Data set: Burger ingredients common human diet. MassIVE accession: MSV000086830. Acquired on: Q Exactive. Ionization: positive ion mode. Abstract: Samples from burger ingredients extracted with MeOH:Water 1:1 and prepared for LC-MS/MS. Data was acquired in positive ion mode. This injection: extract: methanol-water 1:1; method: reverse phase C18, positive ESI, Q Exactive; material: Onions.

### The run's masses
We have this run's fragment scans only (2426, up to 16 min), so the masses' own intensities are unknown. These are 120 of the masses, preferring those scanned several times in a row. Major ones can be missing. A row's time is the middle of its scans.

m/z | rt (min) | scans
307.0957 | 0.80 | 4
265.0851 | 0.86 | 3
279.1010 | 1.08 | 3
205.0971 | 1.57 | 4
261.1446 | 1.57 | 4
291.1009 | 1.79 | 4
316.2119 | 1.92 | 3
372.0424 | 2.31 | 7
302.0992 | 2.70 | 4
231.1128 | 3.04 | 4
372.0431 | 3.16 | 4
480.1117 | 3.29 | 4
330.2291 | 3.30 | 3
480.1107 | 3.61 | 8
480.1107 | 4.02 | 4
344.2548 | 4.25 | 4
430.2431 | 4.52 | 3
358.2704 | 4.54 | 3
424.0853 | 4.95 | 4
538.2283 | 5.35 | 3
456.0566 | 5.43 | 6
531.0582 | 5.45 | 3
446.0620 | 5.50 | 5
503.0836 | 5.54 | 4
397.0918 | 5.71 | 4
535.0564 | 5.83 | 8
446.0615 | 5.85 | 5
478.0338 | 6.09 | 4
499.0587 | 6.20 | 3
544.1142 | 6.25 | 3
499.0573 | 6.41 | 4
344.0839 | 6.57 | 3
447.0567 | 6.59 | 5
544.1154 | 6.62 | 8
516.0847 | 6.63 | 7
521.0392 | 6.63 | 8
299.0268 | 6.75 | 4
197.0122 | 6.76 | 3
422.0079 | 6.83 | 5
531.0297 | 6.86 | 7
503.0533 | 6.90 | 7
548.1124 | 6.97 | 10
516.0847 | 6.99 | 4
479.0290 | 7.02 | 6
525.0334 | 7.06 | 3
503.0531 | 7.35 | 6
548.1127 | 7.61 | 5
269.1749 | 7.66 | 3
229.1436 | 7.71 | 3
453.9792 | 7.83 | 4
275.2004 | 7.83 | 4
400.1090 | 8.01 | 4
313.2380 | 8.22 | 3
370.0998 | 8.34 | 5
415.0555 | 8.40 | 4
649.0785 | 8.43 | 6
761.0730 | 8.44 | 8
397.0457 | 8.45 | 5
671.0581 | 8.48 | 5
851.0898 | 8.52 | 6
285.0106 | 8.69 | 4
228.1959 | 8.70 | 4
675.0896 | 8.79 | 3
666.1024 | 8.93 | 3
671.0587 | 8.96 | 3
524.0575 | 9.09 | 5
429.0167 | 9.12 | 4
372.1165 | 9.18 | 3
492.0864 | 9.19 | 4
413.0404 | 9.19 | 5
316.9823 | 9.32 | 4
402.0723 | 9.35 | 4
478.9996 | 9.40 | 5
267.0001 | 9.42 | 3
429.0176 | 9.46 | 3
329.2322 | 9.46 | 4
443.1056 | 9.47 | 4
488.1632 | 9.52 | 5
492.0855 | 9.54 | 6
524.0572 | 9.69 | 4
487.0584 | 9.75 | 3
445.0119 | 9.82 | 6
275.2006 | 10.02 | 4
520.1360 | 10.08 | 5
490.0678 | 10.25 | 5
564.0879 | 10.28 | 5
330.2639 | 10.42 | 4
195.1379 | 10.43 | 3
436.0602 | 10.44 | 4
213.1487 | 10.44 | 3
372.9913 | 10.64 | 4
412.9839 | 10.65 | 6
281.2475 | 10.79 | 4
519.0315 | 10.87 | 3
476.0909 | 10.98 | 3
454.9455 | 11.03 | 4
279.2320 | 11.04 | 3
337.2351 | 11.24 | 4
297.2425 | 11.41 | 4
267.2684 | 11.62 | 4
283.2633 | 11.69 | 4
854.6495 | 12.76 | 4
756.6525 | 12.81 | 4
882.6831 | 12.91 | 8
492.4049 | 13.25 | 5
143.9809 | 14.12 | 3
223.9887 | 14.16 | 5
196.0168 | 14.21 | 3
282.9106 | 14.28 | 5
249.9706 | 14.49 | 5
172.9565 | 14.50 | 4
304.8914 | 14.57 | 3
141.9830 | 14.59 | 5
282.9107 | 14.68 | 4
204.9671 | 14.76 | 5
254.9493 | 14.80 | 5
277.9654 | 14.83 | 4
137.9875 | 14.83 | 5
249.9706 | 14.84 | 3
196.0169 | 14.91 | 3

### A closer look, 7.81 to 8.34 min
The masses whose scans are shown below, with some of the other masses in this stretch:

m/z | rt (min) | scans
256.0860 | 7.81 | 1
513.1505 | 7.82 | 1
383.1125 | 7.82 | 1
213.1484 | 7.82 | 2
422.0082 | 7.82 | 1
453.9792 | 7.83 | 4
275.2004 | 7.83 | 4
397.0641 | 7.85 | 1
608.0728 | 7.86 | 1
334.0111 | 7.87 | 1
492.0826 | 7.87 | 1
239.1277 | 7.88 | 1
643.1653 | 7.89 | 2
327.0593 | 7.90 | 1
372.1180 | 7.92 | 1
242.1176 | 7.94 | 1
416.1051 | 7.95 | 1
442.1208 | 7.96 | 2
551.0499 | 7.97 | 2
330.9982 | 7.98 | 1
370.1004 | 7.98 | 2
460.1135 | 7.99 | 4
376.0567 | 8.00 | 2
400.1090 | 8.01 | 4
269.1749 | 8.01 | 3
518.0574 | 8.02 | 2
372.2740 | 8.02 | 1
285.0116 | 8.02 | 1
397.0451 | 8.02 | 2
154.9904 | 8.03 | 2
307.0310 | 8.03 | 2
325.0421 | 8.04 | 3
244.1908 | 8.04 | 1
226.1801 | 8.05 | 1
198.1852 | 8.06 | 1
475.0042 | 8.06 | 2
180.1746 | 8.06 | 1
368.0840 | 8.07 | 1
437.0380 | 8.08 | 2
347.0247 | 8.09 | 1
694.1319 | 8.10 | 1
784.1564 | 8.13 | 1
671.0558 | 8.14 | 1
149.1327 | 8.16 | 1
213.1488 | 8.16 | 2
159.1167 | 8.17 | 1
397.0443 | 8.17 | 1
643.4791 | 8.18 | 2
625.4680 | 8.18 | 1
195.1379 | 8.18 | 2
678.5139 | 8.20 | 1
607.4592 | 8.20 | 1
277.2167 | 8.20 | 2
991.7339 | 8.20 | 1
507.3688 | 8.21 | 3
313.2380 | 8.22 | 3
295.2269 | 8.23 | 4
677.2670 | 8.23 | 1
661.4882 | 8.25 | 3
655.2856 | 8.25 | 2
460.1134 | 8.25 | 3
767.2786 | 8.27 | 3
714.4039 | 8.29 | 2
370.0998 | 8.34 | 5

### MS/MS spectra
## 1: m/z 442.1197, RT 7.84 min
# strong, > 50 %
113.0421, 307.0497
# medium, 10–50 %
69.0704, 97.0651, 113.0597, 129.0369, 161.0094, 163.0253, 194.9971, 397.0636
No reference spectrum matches. Formula candidates: C16H28NO9S2+, score 0.24. Precursor loses C2H7N to 397.0636. By mass alone: 113.0597 C6H9O2+, 97.0651 C6H9O+, 69.0704 C5H9+.

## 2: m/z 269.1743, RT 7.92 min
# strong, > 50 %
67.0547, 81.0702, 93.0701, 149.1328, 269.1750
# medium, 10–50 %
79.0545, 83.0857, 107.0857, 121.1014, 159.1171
The ion is C15H25O4+.
Peak formulas, by exact mass:
- 67.0547 = C5H7+
- 79.0545 = C6H7+
- 81.0702 = C6H9+
- 83.0857 = C6H11+
- 93.0701 = C7H9+
- 107.0857 = C8H11+
- 121.1014 = C9H13+
- 149.1328 = C11H17+
- 159.1171 = C12H15+
- 269.1750 = C15H25O4+ (precursor)

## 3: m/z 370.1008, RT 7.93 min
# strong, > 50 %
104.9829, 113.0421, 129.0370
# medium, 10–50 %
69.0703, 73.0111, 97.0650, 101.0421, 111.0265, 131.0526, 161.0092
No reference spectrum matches. No formula scored well. By mass alone: 97.0650 C6H9O+, 69.0703 C5H9+.

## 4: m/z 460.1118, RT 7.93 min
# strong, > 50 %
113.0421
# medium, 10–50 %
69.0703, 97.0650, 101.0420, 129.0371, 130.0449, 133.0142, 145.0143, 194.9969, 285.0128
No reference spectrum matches. No formula scored well. By mass alone: 97.0650 C6H9O+, 69.0703 C5H9+.

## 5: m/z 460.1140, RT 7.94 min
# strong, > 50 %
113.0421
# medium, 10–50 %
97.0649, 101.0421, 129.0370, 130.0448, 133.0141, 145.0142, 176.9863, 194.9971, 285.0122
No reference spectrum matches. No formula scored well. By mass alone: 97.0649 C6H9O+.

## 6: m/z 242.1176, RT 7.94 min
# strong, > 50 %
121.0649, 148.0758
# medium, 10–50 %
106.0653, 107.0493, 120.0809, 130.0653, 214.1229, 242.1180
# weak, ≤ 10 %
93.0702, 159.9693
Likely formula C15H15NO2 ([M+H]+, ion C15H16NO2+). Class: Stilbenes.
Ranked candidates for C15H15NO2 [M+H]+:
- O=CNc1ccccc1CCc1ccc(O)cc1 (in silico), p=0.14
- something else, p=0.86
Peak formulas, by exact mass:
- 93.0702 = C7H9+
- 106.0653 = C7H8N+
- 107.0493 = C7H7O+
- 120.0809 = C8H10N+
- 121.0649 = C8H9O+
- 130.0653 = C9H8N+
- 148.0758 = C9H10NO+
- 214.1229 = C14H16NO+
- 242.1180 = C15H16NO2+ (precursor)

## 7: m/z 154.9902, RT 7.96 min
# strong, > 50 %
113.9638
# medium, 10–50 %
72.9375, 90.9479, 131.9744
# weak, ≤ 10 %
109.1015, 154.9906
Reads as inorganic or metal-containing ion.

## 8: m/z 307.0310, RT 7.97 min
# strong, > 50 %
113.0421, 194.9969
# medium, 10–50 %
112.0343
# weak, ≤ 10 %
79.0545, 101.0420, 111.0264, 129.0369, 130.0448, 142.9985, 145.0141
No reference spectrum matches. Formula candidates: C11H15O6S2+, score 0.44.

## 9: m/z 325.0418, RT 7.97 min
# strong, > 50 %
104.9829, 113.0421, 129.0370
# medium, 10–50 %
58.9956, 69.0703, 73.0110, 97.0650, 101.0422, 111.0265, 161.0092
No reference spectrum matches. Formula candidates: C12H13N4O3S2+, score 0.19. By mass alone: 97.0650 C6H9O+, 69.0703 C5H9+.

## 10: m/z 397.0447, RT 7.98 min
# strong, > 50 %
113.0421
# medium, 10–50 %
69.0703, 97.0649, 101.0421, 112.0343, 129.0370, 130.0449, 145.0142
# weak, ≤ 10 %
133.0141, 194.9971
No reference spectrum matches. Formula candidates: C14H13N4O8S+, score 0.66. Top candidate: [M+H]+ of C14H12N4O8S. Under C14H13N4O8S+: fragments: 129.0370 C6H9OS+, 113.0421 C6H9S+, 97.0649 C6H9O+.

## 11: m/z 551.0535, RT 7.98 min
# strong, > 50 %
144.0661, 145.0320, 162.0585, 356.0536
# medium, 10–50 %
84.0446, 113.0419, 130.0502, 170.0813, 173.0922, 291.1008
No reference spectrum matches. No formula scored well. By mass alone: 173.0922 C7H13N2O3+, 144.0661 C6H10NO3+, 130.0502 C5H8NO3+, 84.0446 C4H6NO+.

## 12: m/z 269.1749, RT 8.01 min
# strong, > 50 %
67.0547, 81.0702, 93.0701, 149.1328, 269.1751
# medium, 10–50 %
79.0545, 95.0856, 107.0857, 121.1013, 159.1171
The ion is C15H25O4+.
Peak formulas, by exact mass:
- 67.0547 = C5H7+
- 79.0545 = C6H7+
- 81.0702 = C6H9+
- 93.0701 = C7H9+
- 95.0856 = C7H11+
- 107.0857 = C8H11+
- 121.1013 = C9H13+
- 149.1328 = C11H17+
- 159.1171 = C12H15+
- 269.1751 = C15H25O4+ (precursor)

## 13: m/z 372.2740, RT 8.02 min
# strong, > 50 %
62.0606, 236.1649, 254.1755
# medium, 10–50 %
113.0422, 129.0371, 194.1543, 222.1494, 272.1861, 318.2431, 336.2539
Likely formula C20H37NO5 ([M+H]+, ion C20H38NO5+).
Peak formulas, by exact mass:
- 62.0606 = C2H8NO+
- 194.1543 = C12H20NO+
- 254.1755 = C14H24NO3+
- 272.1861 = C14H26NO4+
- 318.2431 = C20H32NO2+
- 336.2539 = C20H34NO3+

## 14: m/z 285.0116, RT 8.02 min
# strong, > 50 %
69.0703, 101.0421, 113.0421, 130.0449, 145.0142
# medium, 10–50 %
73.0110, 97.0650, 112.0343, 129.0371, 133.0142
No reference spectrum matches. Formula candidates: C9H9N4O3S2+, score 0.11. By mass alone: 69.0703 C5H9+.

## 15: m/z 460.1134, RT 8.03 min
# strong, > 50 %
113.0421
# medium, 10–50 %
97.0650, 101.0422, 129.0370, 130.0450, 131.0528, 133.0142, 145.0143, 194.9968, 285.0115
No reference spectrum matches. No formula scored well. By mass alone: 97.0650 C6H9O+.

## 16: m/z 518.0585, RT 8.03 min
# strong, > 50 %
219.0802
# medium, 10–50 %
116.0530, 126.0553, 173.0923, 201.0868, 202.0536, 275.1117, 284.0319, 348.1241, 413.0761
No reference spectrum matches. No formula scored well. By mass alone: 173.0923 C7H13N2O3+, 126.0553 C6H8NO2+.

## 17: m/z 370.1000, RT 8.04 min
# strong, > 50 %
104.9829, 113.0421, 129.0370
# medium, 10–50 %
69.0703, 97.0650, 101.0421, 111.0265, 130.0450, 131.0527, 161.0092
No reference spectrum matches. No formula scored well. By mass alone: 97.0650 C6H9O+, 69.0703 C5H9+.

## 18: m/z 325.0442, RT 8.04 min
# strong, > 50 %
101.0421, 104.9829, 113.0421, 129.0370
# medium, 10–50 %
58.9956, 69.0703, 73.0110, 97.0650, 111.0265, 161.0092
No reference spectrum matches. No formula scored well. By mass alone: 97.0650 C6H9O+, 69.0703 C5H9+.

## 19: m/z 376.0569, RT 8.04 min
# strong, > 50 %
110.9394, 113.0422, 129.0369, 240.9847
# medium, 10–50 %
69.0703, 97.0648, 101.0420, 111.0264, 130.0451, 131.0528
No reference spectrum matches. No formula scored well. By mass alone: 97.0648 C6H9O+, 69.0703 C5H9+.

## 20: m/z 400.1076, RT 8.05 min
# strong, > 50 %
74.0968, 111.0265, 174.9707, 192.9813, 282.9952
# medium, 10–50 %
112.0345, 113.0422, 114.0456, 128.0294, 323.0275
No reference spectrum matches. No formula scored well. By mass alone: 74.0968 C4H12N+.

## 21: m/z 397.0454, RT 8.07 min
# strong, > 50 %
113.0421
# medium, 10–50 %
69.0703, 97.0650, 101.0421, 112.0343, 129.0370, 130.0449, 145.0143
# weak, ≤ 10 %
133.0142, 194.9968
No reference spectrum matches. Formula candidates: C14H13N4O8S+, score 0.40. By mass alone: 97.0650 C6H9O+, 69.0703 C5H9+.

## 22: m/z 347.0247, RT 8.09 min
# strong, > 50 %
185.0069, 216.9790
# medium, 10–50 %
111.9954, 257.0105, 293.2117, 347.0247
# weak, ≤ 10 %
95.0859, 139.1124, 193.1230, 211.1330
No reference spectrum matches. No formula scored well. By mass alone: 139.1124 C9H15O+, 95.0859 C7H11+.

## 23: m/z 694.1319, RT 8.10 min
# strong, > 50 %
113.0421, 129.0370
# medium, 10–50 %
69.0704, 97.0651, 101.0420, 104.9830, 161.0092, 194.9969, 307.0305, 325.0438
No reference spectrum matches. No formula scored well. By mass alone: 97.0651 C6H9O+, 69.0704 C5H9+.

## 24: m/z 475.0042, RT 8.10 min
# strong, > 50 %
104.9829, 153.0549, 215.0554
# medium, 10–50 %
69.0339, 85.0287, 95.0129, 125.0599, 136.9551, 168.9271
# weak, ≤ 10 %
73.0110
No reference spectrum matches. No formula scored well. By mass alone: 153.0549 C8H9O3+, 125.0599 C7H9O2+, 95.0129 C5H3O2+, 85.0287 C4H5O2+, 69.0339 C4H5O+.

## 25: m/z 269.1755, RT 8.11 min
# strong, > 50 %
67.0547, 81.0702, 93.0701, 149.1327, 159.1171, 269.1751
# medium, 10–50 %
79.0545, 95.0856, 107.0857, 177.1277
The ion is C15H25O4+.
Peak formulas, by exact mass:
- 67.0547 = C5H7+
- 79.0545 = C6H7+
- 81.0702 = C6H9+
- 93.0701 = C7H9+
- 95.0856 = C7H11+
- 107.0857 = C8H11+
- 149.1327 = C11H17+
- 159.1171 = C12H15+
- 177.1277 = C12H17O+
- 269.1751 = C15H25O4+ (precursor)

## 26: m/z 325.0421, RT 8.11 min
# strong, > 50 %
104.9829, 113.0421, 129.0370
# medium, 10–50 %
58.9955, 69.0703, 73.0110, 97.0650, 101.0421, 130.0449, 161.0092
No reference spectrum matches. No formula scored well. By mass alone: 97.0650 C6H9O+, 69.0703 C5H9+.

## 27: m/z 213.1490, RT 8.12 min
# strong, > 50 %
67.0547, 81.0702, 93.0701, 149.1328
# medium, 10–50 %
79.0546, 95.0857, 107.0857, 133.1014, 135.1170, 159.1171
The ion is C12H21O3+.
Peak formulas, by exact mass:
- 67.0547 = C5H7+
- 79.0546 = C6H7+
- 81.0702 = C6H9+
- 93.0701 = C7H9+
- 95.0857 = C7H11+
- 107.0857 = C8H11+
- 133.1014 = C10H13+
- 135.1170 = C10H15+
- 149.1328 = C11H17+
- 159.1171 = C12H15+

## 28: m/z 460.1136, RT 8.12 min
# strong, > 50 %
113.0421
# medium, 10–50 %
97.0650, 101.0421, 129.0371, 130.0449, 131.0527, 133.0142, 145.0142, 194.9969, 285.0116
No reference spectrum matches. No formula scored well. By mass alone: 97.0650 C6H9O+.

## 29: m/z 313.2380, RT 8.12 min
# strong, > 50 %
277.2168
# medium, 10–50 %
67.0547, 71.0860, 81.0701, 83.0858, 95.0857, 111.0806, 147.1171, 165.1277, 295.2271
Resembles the [M+H-H2O]+ spectrum of FA 18:2;O3 (m/z 311.2217); the precursor differs by +H2. Ion formula C18H33O4+. Suggests two more hydrogens (a reduced form). The scaffold is a hypothesis.
Peak formulas, by exact mass:
- 67.0547 = C5H7+
- 71.0860 = C5H11+
- 81.0701 = C6H9+
- 83.0858 = C6H11+
- 95.0857 = C7H11+
- 111.0806 = C7H11O+
- 147.1171 = C11H15+
- 165.1277 = C11H17O+
- 277.2168 = C18H29O2+
- 295.2271 = C18H31O3+

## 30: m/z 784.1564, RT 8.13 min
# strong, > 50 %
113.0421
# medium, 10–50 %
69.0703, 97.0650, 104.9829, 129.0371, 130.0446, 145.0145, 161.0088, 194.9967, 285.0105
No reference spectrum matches. No formula scored well. By mass alone: 97.0650 C6H9O+, 69.0703 C5H9+.

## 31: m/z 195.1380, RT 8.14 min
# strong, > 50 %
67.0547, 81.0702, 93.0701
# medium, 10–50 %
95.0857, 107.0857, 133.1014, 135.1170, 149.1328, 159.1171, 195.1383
The ion is C12H19O2+.
Peak formulas, by exact mass:
- 67.0547 = C5H7+
- 81.0702 = C6H9+
- 93.0701 = C7H9+
- 95.0857 = C7H11+
- 107.0857 = C8H11+
- 133.1014 = C10H13+
- 135.1170 = C10H15+
- 149.1328 = C11H17+
- 159.1171 = C12H15+
- 195.1383 = C12H19O2+ (precursor)

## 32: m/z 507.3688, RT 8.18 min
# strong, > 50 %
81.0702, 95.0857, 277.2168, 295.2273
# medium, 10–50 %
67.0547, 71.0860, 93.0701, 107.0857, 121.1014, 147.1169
The ion is C30H51O6+.
Peak formulas, by exact mass:
- 67.0547 = C5H7+
- 71.0860 = C5H11+
- 81.0702 = C6H9+
- 93.0701 = C7H9+
- 95.0857 = C7H11+
- 107.0857 = C8H11+
- 121.1014 = C9H13+
- 147.1169 = C11H15+
- 277.2168 = C18H29O2+
- 295.2273 = C18H31O3+

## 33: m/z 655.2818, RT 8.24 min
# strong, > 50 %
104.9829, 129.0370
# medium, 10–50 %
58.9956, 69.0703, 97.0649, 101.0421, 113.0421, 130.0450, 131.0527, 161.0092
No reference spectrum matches. Formula candidates: C29H51O12S2+, score 0.55. Top candidate: [M+H]+ of C29H50O12S2. Under C29H51O12S2+: peaks explained: 131.0527 C6H11OS+, 129.0370 C6H9OS+, 113.0421 C6H9S+, 101.0421 C5H9S+, 97.0649 C6H9O+, 69.0703 C5H9+, 58.9956 C2H3S+.

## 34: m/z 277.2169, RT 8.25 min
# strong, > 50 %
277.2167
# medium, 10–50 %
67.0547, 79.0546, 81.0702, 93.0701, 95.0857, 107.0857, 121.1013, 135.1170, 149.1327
The ion is C18H29O2+.
Peak formulas, by exact mass:
- 67.0547 = C5H7+
- 79.0546 = C6H7+
- 81.0702 = C6H9+
- 93.0701 = C7H9+
- 95.0857 = C7H11+
- 107.0857 = C8H11+
- 121.1013 = C9H13+
- 135.1170 = C10H15+
- 149.1327 = C11H17+
- 277.2167 = C18H29O2+ (precursor)

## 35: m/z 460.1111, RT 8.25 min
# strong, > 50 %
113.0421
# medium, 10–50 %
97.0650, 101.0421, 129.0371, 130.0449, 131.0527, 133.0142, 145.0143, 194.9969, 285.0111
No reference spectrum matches. No formula scored well. By mass alone: 97.0650 C6H9O+.

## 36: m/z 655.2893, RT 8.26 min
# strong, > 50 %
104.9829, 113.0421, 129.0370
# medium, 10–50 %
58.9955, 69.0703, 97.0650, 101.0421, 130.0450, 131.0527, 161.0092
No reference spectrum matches. No formula scored well. By mass alone: 97.0650 C6H9O+, 69.0703 C5H9+.

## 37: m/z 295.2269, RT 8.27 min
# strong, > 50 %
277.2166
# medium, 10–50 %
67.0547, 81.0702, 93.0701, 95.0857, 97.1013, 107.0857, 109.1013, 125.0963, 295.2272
The ion is C18H31O3+.
Peak formulas, by exact mass:
- 67.0547 = C5H7+
- 81.0702 = C6H9+
- 93.0701 = C7H9+
- 95.0857 = C7H11+
- 97.1013 = C7H13+
- 107.0857 = C8H11+
- 109.1013 = C8H13+
- 125.0963 = C8H13O+
- 277.2166 = C18H29O2+
- 295.2272 = C18H31O3+ (precursor)

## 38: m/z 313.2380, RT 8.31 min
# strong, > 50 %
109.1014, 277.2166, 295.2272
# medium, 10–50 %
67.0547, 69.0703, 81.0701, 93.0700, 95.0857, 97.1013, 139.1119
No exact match. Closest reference: FA 18:2;O3 ([M+H-H2O]+ 311.2217), shifted by +2.0157 (+H2). That gives C18H33O4+. Likely change: two more hydrogens (a reduced form). The link is tentative.
Peak formulas, by exact mass:
- 67.0547 = C5H7+
- 69.0703 = C5H9+
- 81.0701 = C6H9+
- 93.0700 = C7H9+
- 95.0857 = C7H11+
- 97.1013 = C7H13+
- 109.1014 = C8H13+
- 139.1119 = C9H15O+
- 277.2166 = C18H29O2+
- 295.2272 = C18H31O3+

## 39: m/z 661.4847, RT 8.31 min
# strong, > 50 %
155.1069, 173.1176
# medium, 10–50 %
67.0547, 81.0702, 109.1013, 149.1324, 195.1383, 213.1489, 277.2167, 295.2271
The ion is C36H69O10+.
Peak formulas, by exact mass:
- 67.0547 = C5H7+
- 81.0702 = C6H9+
- 109.1013 = C8H13+
- 149.1324 = C11H17+
- 155.1069 = C9H15O2+
- 173.1176 = C9H17O3+
- 195.1383 = C12H19O2+
- 213.1489 = C12H21O3+
- 277.2167 = C18H29O2+
- 295.2271 = C18H31O3+

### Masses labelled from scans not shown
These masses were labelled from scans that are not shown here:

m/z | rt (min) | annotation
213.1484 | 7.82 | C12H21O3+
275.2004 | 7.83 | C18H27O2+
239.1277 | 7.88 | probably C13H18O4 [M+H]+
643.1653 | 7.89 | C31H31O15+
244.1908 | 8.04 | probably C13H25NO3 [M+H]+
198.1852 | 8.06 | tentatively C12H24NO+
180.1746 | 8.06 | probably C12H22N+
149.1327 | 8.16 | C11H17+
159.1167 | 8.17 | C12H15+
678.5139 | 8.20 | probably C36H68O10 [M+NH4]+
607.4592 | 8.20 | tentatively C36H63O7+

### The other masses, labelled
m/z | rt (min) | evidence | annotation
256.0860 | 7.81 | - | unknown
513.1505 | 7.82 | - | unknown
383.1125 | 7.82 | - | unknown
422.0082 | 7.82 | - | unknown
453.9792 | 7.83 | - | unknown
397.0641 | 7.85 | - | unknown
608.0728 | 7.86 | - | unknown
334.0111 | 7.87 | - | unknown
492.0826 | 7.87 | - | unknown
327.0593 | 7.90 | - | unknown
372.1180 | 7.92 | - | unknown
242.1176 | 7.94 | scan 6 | probably C15H15NO2 [M+H]+
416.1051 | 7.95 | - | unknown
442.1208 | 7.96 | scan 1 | unknown
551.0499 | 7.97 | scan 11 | unknown
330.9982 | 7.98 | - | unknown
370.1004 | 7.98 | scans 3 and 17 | unknown
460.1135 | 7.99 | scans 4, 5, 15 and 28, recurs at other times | unknown (perhaps background, or a peak's tail)
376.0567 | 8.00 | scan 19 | unknown
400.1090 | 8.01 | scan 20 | unknown
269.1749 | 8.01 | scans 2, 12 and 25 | C15H25O4+
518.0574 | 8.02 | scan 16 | unknown
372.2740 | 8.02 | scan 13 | probably C20H37NO5 [M+H]+
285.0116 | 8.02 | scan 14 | unknown
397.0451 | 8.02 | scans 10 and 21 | unknown
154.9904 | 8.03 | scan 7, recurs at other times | probably an inorganic or metal-containing ion (perhaps background, or a peak's tail)
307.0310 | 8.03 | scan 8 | unknown
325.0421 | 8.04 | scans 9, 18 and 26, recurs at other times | unknown (perhaps background, or a peak's tail)
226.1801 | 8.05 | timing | probably [M+H-H2O]+ of the molecule that gives 244.1908 (C13H25NO3)
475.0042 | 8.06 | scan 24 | unknown
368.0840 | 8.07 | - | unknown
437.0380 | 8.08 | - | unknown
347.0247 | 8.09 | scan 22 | unknown
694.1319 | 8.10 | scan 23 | unknown
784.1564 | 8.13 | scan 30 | unknown
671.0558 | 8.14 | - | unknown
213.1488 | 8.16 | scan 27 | C12H21O3+
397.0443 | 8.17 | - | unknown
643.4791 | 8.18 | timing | probably [M+H-H2O]+ of the molecule that gives 678.5139 (C36H68O10)
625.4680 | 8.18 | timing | probably [M+H-2H2O]+ of the molecule that gives 678.5139 (C36H68O10)
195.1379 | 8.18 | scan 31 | C12H19O2+
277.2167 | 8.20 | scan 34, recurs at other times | C18H29O2+ (perhaps background, or a peak's tail)
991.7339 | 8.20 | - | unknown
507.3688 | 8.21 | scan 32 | C30H51O6+
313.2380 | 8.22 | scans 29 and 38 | C18H33O4+
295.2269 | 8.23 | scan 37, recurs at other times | C18H31O3+ (perhaps background, or a peak's tail)
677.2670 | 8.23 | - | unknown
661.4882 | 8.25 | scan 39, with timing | probably [M+H]+ of the molecule that gives 678.5139 (C36H68O10)
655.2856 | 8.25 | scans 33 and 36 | unknown
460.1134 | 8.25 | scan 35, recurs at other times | unknown (perhaps background, or a peak's tail)
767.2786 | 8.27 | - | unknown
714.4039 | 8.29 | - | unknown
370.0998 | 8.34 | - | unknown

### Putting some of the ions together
- At 8.04 min, 2 masses probably come from one molecule, C13H25NO3: 244.1908 [M+H]+ and 226.1801 [M+H-H2O]+.
- At 8.20 min, 4 masses probably come from one molecule, C36H68O10: 678.5139 [M+NH4]+, 661.4882 [M+H]+, 643.4791 [M+H-H2O]+ and 625.4680 [M+H-2H2O]+.